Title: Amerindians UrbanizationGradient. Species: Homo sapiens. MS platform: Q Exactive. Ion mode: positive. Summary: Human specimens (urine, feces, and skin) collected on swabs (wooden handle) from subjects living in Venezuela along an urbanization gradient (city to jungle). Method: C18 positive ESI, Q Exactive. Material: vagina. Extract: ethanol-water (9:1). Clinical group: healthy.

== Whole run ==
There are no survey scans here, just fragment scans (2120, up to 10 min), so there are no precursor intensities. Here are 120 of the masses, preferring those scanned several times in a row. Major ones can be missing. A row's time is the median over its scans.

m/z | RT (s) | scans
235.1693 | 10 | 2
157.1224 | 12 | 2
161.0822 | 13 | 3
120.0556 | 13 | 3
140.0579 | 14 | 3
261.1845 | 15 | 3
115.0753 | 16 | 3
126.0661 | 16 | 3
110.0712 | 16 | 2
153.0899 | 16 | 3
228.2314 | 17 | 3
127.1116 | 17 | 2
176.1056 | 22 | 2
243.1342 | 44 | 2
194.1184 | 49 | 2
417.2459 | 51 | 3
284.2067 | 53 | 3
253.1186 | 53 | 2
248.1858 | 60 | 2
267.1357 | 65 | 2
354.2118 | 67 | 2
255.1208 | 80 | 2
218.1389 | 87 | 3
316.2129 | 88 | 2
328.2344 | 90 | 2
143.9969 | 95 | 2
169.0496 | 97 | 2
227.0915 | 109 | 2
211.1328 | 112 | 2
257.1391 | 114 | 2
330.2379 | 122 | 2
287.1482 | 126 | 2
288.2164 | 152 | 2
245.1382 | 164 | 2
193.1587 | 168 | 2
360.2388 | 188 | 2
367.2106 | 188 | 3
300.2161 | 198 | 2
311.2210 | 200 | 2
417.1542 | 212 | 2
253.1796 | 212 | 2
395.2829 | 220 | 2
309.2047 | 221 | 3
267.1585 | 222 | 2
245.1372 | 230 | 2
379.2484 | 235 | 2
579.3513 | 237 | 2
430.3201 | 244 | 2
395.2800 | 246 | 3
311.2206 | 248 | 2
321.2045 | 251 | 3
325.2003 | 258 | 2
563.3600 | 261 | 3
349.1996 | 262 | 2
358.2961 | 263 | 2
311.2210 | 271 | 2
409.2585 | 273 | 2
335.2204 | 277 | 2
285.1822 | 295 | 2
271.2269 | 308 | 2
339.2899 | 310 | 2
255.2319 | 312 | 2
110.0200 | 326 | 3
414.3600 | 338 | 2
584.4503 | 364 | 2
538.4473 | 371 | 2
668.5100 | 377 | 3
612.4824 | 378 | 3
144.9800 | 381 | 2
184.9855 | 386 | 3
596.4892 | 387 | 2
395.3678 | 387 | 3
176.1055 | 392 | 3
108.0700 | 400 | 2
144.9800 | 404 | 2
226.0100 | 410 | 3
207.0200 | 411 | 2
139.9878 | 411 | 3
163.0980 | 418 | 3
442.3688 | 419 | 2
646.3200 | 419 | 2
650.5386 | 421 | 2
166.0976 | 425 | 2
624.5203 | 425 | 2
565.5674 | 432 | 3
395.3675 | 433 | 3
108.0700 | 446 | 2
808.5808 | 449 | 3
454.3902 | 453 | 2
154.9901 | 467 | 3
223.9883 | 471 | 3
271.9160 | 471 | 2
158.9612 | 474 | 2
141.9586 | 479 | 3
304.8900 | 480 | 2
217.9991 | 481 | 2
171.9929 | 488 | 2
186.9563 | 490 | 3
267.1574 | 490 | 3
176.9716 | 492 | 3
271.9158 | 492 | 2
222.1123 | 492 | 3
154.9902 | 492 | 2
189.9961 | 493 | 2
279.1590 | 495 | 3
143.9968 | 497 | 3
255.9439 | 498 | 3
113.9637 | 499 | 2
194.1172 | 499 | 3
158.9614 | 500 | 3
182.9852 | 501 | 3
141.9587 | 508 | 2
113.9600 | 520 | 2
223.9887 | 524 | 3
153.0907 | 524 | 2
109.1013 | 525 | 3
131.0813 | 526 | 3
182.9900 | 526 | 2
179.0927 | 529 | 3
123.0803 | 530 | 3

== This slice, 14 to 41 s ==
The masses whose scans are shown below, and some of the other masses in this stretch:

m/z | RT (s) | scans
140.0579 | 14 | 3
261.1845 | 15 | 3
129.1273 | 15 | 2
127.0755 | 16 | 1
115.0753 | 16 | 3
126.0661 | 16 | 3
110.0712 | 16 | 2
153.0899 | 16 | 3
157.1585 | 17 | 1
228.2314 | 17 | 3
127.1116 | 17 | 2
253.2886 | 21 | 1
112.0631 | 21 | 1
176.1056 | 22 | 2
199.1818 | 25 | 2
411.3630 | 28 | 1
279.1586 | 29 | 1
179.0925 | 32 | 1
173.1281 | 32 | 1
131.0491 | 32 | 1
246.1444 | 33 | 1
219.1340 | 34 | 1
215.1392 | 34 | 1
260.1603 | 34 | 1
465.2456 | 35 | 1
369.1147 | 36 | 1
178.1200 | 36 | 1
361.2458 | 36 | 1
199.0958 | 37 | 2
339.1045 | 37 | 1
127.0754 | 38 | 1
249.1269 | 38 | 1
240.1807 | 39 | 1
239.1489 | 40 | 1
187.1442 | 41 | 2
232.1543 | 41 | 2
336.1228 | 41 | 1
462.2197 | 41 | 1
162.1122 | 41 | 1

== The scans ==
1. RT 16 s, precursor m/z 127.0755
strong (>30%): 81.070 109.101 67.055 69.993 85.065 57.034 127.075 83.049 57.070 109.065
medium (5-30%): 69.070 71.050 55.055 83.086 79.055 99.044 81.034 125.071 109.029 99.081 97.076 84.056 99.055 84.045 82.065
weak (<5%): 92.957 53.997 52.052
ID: Ion C7H11O2+, likely [M+H]+ of C7H10O2; structure open. Confidence 0.77.
Annotated peaks:
m/z 109.065 C7H9O+ (H2O lost)
m/z 99.081 C6H11O+ (CO lost)
m/z 99.044 C5H7O2+ (C2H4 lost)
m/z 85.065 C5H9O+ (C2H2O lost)
m/z 83.086 C6H11+ (CO2 lost)
m/z 83.049 C5H7O+ (C2H4O lost)
m/z 81.070 C6H9+ (CH2O2 lost)
m/z 81.034 C5H5O+ (C2H6O lost)
m/z 79.055 C6H7+ (CH4O2 lost)
m/z 71.050 C4H7O+ (C3H4O lost)
m/z 69.070 C5H9+ (C2H2O2 lost)
m/z 67.055 C5H7+ (C2H4O2 lost)
m/z 57.070 C4H9+ (C3H2O2 lost)
m/z 57.034 C3H5O+ (C4H6O lost)
m/z 55.055 C4H7+ (C3H4O2 lost)

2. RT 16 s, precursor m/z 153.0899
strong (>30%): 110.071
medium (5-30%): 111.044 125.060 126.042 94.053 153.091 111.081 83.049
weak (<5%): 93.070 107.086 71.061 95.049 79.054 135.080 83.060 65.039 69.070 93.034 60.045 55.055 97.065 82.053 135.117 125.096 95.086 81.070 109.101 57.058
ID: Ion C9H13O2+, likely [M+H]+ of C9H12O2; structure open.

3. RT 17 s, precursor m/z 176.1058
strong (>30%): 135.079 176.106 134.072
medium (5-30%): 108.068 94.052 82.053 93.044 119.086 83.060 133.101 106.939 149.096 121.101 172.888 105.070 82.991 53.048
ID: Ion formula probably C11H14NO+. This spectrum alone may not be enough to confirm it.

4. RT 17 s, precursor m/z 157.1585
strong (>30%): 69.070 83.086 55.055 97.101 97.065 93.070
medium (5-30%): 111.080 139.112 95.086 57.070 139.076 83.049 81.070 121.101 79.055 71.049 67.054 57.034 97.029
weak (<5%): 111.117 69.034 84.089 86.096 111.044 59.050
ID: Ion C10H21O+, likely [M+H]+ of C10H20O; structure open. Confidence 1.00.
Annotated peaks:
m/z 111.117 C8H15+ (C2H6O lost)
m/z 97.101 C7H13+ (C3H8O lost)
m/z 95.086 C7H11+
m/z 83.086 C6H11+ (C4H10O lost)
m/z 81.070 C6H9+
m/z 71.049 C4H7O+ (C6H14 lost)
m/z 69.070 C5H9+ (C5H12O lost)
m/z 67.054 C5H7+
m/z 57.070 C4H9+
m/z 57.034 C3H5O+
m/z 55.055 C4H7+

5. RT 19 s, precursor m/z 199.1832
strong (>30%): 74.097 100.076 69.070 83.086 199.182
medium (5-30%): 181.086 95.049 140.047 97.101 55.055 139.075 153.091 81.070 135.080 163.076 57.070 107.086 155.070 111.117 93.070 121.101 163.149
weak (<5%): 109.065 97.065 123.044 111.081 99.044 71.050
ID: No confident formula. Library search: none.

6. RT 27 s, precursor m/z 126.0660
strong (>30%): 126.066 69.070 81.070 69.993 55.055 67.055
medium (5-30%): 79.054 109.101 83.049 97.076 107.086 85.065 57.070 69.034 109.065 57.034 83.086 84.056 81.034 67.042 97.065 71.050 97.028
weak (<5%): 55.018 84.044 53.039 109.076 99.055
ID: The ion is C5H8N3O+. This scan alone may not settle the call.

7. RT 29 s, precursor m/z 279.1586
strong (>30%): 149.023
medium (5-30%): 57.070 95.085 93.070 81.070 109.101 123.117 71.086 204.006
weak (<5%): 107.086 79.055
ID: Ion C16H23O4+, likely [M+H]+ of C16H22O4; structure open. Confidence 0.96. Class: Benzene and substituted derivatives.
Annotated peaks:
m/z 149.023 C8H5O3+
m/z 123.117 C9H15+
m/z 109.101 C8H13+
m/z 107.086 C8H11+
m/z 95.085 C7H11+
m/z 93.070 C7H9+
m/z 81.070 C6H9+
m/z 71.086 C5H11+
m/z 57.070 C4H9+

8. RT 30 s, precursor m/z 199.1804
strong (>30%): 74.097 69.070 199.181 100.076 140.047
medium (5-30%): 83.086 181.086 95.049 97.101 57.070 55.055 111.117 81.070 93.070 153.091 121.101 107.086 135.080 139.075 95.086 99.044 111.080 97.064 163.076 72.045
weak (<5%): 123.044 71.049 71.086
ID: Ion C11H23N2O+, likely [M+H]+ of C11H22N2O; structure open. Confidence 0.78.
Annotated peaks:
m/z 199.181 C11H23N2O+ (precursor)
m/z 111.117 C8H15+ (C3H8N2O lost)
m/z 111.080 C7H11O+ (C4H12N2 lost)
m/z 107.086 C8H11+
m/z 100.076 C5H10NO+ (C6H13N lost)
m/z 97.101 C7H13+
m/z 97.064 C6H9O+
m/z 95.086 C7H11+
m/z 95.049 C6H7O+
m/z 93.070 C7H9+
m/z 83.086 C6H11+
m/z 81.070 C6H9+
m/z 74.097 C4H12N+
m/z 72.045 C3H6NO+
m/z 69.070 C5H9+
m/z 57.070 C4H9+
m/z 55.055 C4H7+

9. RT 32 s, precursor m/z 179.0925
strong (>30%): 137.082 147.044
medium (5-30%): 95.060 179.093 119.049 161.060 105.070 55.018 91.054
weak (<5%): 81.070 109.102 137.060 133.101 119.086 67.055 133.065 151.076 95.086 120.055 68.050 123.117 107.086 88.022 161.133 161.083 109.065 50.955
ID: Ion C8H11N4O+, likely [M+H]+ of C8H10N4O; structure open. This scan alone may not settle the call. Confidence 0.76.
Annotated peaks:
m/z 179.093 C8H11N4O+ (precursor)
m/z 137.082 C6H9N4+ (C2H2O lost)
m/z 95.060 C5H7N2+ (C3H4N2O lost)
m/z 81.070 C6H9+ (C2H2N4O lost)
m/z 55.018 C3H3O+

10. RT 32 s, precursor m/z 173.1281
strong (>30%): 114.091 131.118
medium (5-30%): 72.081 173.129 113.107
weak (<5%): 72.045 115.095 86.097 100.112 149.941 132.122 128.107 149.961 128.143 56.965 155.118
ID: Putatively N-(4-acetamidobutyl)acetamide (C8H16N2O2, [M+H]+): O=C(C)NCCCCNC(C)=O.
Annotated peaks:
m/z 173.129 C8H17N2O2+ (precursor)
m/z 155.118 C8H15N2O+ (H2O lost)
m/z 131.118 C6H15N2O+ (C2H2O lost)
m/z 128.107 C7H14NO+ (CH3NO lost)
m/z 114.091 C6H12NO+ (piece *CCCCNC(C)=O)
m/z 113.107 C6H13N2+ (C2H4O2 lost)
m/z 86.097 C5H12N+ (C3H5NO2 lost)
m/z 72.081 C4H10N+
m/z 72.045 C3H6NO+

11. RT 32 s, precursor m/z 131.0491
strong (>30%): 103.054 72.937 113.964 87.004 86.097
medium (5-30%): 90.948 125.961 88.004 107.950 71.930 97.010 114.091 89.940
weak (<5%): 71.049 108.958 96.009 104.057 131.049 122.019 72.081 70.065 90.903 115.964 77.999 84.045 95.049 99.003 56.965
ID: Mass differences fit CO to 103.054. Small ions: 103.054 C8H7+. No confident formula. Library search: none.

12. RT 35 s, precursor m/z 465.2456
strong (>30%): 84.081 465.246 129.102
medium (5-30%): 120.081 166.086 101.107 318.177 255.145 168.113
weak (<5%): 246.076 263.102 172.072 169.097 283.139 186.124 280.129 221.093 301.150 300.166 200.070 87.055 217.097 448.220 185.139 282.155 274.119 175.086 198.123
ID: Ion C21H33N6O6+, likely [M+H]+ of C21H32N6O6; structure open. Confidence 0.99.
Possible structures for C21H32N6O6 [M+H]+ (probability):
NCCCCC(N)C(=O)NCC(=O)NC(CC(N)=O)C(=O)NC(Cc1ccccc1)C(=O)O (in silico) 0.21
not listed 0.79
Annotated peaks:
m/z 465.246 C21H33N6O6+ (precursor)
m/z 318.177 C12H24N5O5+
m/z 283.139 C12H19N4O4+
m/z 263.102 C13H15N2O4+
m/z 255.145 C11H19N4O3+
m/z 246.076 C13H12NO4+
m/z 172.072 C6H10N3O3+
m/z 169.097 C8H13N2O2+
m/z 168.113 C8H14N3O+
m/z 166.086 C9H12NO2+
m/z 129.102 C6H13N2O+
m/z 120.081 C8H10N+
m/z 101.107 C5H13N2+
m/z 84.081 C5H10N+

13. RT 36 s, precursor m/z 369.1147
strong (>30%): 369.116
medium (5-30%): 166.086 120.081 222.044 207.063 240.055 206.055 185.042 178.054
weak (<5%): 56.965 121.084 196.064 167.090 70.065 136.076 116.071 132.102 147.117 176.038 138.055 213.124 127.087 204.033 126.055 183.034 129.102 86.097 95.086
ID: Mass differences fit C6H10O5 to 207.063. Small ions: 147.117 C11H15+, 127.087 C6H11N2O+, 120.081 C8H10N+, 116.071 C5H10NO2+, 86.097 C5H12N+, 70.065 C4H8N+. Tentative formulas, best first: C13H25N2O6S2+ 0.42. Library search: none.

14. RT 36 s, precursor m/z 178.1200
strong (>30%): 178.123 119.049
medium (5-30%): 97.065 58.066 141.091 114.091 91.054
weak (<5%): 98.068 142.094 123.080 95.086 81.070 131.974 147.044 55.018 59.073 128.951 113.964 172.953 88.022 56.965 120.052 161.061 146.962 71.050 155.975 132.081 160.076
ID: Ion C11H16NO+, likely [M+H]+ of C11H15NO; structure open. Confidence 0.88.
Annotated peaks:
m/z 178.123 C11H16NO+ (precursor)
m/z 123.080 C8H11O+ (C3H5N lost)
m/z 119.049 C8H7O+ (C3H9N lost)
m/z 114.091 C6H12NO+ (C5H4 lost)
m/z 97.065 C6H9O+ (C5H7N lost)
m/z 95.086 C7H11+ (C4H5NO lost)
m/z 91.054 C7H7+ (C4H9NO lost)
m/z 81.070 C6H9+ (C5H7NO lost)
m/z 58.066 C3H8N+

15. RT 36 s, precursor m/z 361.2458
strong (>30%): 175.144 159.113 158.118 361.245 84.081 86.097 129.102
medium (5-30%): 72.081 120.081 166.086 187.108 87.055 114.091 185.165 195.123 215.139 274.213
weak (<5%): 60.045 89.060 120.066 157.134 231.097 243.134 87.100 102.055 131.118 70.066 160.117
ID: Ion C16H33N4O5+, likely [M+H]+ of C16H32N4O5; structure open. Confidence 0.95.
Annotated peaks:
m/z 361.245 C16H33N4O5+ (precursor)
m/z 274.213 C13H28N3O3+ (C3H5NO2 lost)
m/z 215.139 C10H19N2O3+
m/z 195.123 C8H19O5+
m/z 187.108 C8H15N2O3+
m/z 185.165 C10H21N2O+
m/z 175.144 C8H19N2O2+
m/z 166.086 C9H12NO2+
m/z 159.113 C7H15N2O2+
m/z 158.118 C8H16NO2+
m/z 129.102 C6H13N2O+
m/z 120.081 C8H10N+
m/z 114.091 C6H12NO+
m/z 87.055 C3H7N2O+
m/z 86.097 C5H12N+
m/z 84.081 C5H10N+
m/z 72.081 C4H10N+
m/z 60.045 C2H6NO+

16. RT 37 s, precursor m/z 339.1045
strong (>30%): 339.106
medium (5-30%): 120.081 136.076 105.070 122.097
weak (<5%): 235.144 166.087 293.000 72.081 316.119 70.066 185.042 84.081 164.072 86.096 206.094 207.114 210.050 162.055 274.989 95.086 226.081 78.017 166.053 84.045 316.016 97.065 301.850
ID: Small ions: 136.076 C8H10NO+, 122.097 C8H12N+, 120.081 C8H10N+, 105.070 C8H9+, 95.086 C7H11+, 86.096 C5H12N+, 84.081 C5H10N+, 84.045 C4H6NO+, 72.081 C4H10N+, 70.066 C4H8N+. No confident formula. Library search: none.

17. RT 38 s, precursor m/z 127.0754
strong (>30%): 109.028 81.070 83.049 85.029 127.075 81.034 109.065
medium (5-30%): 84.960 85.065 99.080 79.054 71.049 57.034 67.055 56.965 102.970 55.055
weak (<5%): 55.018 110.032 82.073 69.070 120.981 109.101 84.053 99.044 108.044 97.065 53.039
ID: Ion C7H11O2+, likely [M+H]+ of C7H10O2; structure open. Confidence 0.77.
Possible structures for C7H10O2 [M+H]+ (probability):
2-oxohept-3-enal, CCCC=CC(=O)C=O 0.04
5-propylfuran-3-one, CCCC1=CC(=O)CO1 0.04
2-propylbut-2-enedial, CCCC(C=O)=CC=O 0.04
4-oxohept-2-enal, CCCC(=O)C=CC=O 0.04
not listed 0.84
Annotated peaks:
m/z 127.075 C7H11O2+ (precursor)
m/z 109.065 C7H9O+ (H2O lost)
m/z 99.080 C6H11O+ (CO lost)
m/z 85.065 C5H9O+ (C2H2O lost)
m/z 85.029 C4H5O2+ (C3H6 lost)
m/z 83.049 C5H7O+ (C2H4O lost)
m/z 81.070 C6H9+ (CH2O2 lost)
m/z 81.034 C5H5O+ (C2H6O lost)
m/z 79.054 C6H7+ (CH4O2 lost)
m/z 71.049 C4H7O+ (C3H4O lost)
m/z 67.055 C5H7+ (C2H4O2 lost)
m/z 57.034 C3H5O+ (C4H6O lost)
m/z 55.055 C4H7+ (C3H4O2 lost)
m/z 55.018 C3H3O+ (C4H8O lost)

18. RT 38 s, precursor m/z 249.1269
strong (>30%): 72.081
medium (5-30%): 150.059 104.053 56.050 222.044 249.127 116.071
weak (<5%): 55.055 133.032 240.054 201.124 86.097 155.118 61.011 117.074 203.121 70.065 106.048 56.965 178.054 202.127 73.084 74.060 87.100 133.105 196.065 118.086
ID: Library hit: CSCCC(NC(=O)C(N)C(C)C)C(=O)O; C10H20N2O3S; [M+H]+. A positional isomer or stereoisomer could give the same spectrum.
Annotated peaks:
m/z 249.127 C10H21N2O3S+ (precursor)
m/z 203.121 C9H19N2OS+ (CH2O2 lost)
m/z 201.124 C9H17N2O3+ (CH4S lost)
m/z 155.118 C8H15N2O+ (C2H6O2S lost)
m/z 150.059 C5H12NO2S+ (piece *NC(CCSC)C(=O)O)
m/z 133.032 C5H9O2S+ (piece *C(CCSC)C(=O)O)
m/z 104.053 C4H10NS+
m/z 86.097 C5H12N+
m/z 72.081 C4H10N+ valine immonium
m/z 70.065 C4H8N+
m/z 56.050 C3H6N+
m/z 55.055 C4H7+

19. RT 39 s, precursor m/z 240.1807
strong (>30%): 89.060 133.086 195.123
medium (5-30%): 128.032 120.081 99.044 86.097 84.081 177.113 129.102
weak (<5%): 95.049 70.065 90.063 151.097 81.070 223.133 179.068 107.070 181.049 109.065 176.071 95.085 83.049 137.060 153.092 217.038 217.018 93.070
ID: Ion C10H26NO5+, likely [M+NH4]+ of C10H22O5; structure open. Confidence 0.78.
Possible structures for C10H22O5 [M+NH4]+ (probability):
3,6,9,12-Tetraoxatetradecan-1-ol, CCOCCOCCOCCOCCO 0.32
not listed 0.68
Annotated peaks:
m/z 195.123 C8H19O5+ (C2H7N lost)
m/z 177.113 C8H17O4+
m/z 151.097 C6H15O4+ (C4H11NO lost)
m/z 109.065 C7H9O+
m/z 107.070 C4H11O3+
m/z 99.044 C5H7O2+
m/z 95.049 C6H7O+
m/z 89.060 C4H9O2+
m/z 81.070 C6H9+

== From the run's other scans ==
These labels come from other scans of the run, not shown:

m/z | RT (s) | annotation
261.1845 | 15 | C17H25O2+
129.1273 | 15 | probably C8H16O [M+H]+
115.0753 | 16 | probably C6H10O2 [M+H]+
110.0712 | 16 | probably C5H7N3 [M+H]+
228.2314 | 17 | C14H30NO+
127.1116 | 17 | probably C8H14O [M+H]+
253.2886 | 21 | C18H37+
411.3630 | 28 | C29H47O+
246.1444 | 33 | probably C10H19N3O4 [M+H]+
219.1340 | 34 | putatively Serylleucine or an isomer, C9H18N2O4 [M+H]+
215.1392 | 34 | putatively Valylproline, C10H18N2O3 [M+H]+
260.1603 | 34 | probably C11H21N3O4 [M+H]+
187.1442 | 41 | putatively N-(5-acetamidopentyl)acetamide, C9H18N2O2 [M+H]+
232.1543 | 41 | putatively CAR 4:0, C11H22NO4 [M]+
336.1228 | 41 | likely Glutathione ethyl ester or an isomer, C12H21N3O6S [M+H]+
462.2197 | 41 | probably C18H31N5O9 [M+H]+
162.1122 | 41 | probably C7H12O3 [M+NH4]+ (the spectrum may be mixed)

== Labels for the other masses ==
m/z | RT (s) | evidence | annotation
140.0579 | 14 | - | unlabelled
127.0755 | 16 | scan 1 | probably C7H10O2 [M+H]+
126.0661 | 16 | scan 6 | probably C5H8N3O+
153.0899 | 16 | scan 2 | probably C9H12O2 [M+H]+
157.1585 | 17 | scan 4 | probably C10H20O [M+H]+
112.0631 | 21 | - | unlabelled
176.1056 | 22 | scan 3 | tentatively C11H14NO+
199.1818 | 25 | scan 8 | probably C11H22N2O [M+H]+
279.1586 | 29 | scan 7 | probably C16H22O4 [M+H]+
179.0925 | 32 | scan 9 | probably C8H10N4O [M+H]+
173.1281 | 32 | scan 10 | putatively N-(4-acetamidobutyl)acetamide, C8H16N2O2 [M+H]+
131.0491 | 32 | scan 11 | unlabelled
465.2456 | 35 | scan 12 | probably C21H32N6O6 [M+H]+
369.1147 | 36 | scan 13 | unlabelled
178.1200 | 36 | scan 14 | probably C11H15NO [M+H]+
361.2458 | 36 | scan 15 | probably C16H32N4O5 [M+H]+
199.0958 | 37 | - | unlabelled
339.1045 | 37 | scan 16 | unlabelled
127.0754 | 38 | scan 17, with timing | probably [M+H-H2O]+ of the molecule that gives 162.1122 (C7H12O3)
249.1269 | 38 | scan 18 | putatively CSCCC(NC(=O)C(N)C(C)C)C(=O)O, C10H20N2O3S [M+H]+
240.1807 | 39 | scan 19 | probably C10H22O5 [M+NH4]+
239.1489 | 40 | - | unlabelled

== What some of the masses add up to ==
- At 41 s, 2 masses probably come from one molecule, C7H12O3: 162.1122 [M+NH4]+ and 127.0754 [M+H-H2O]+.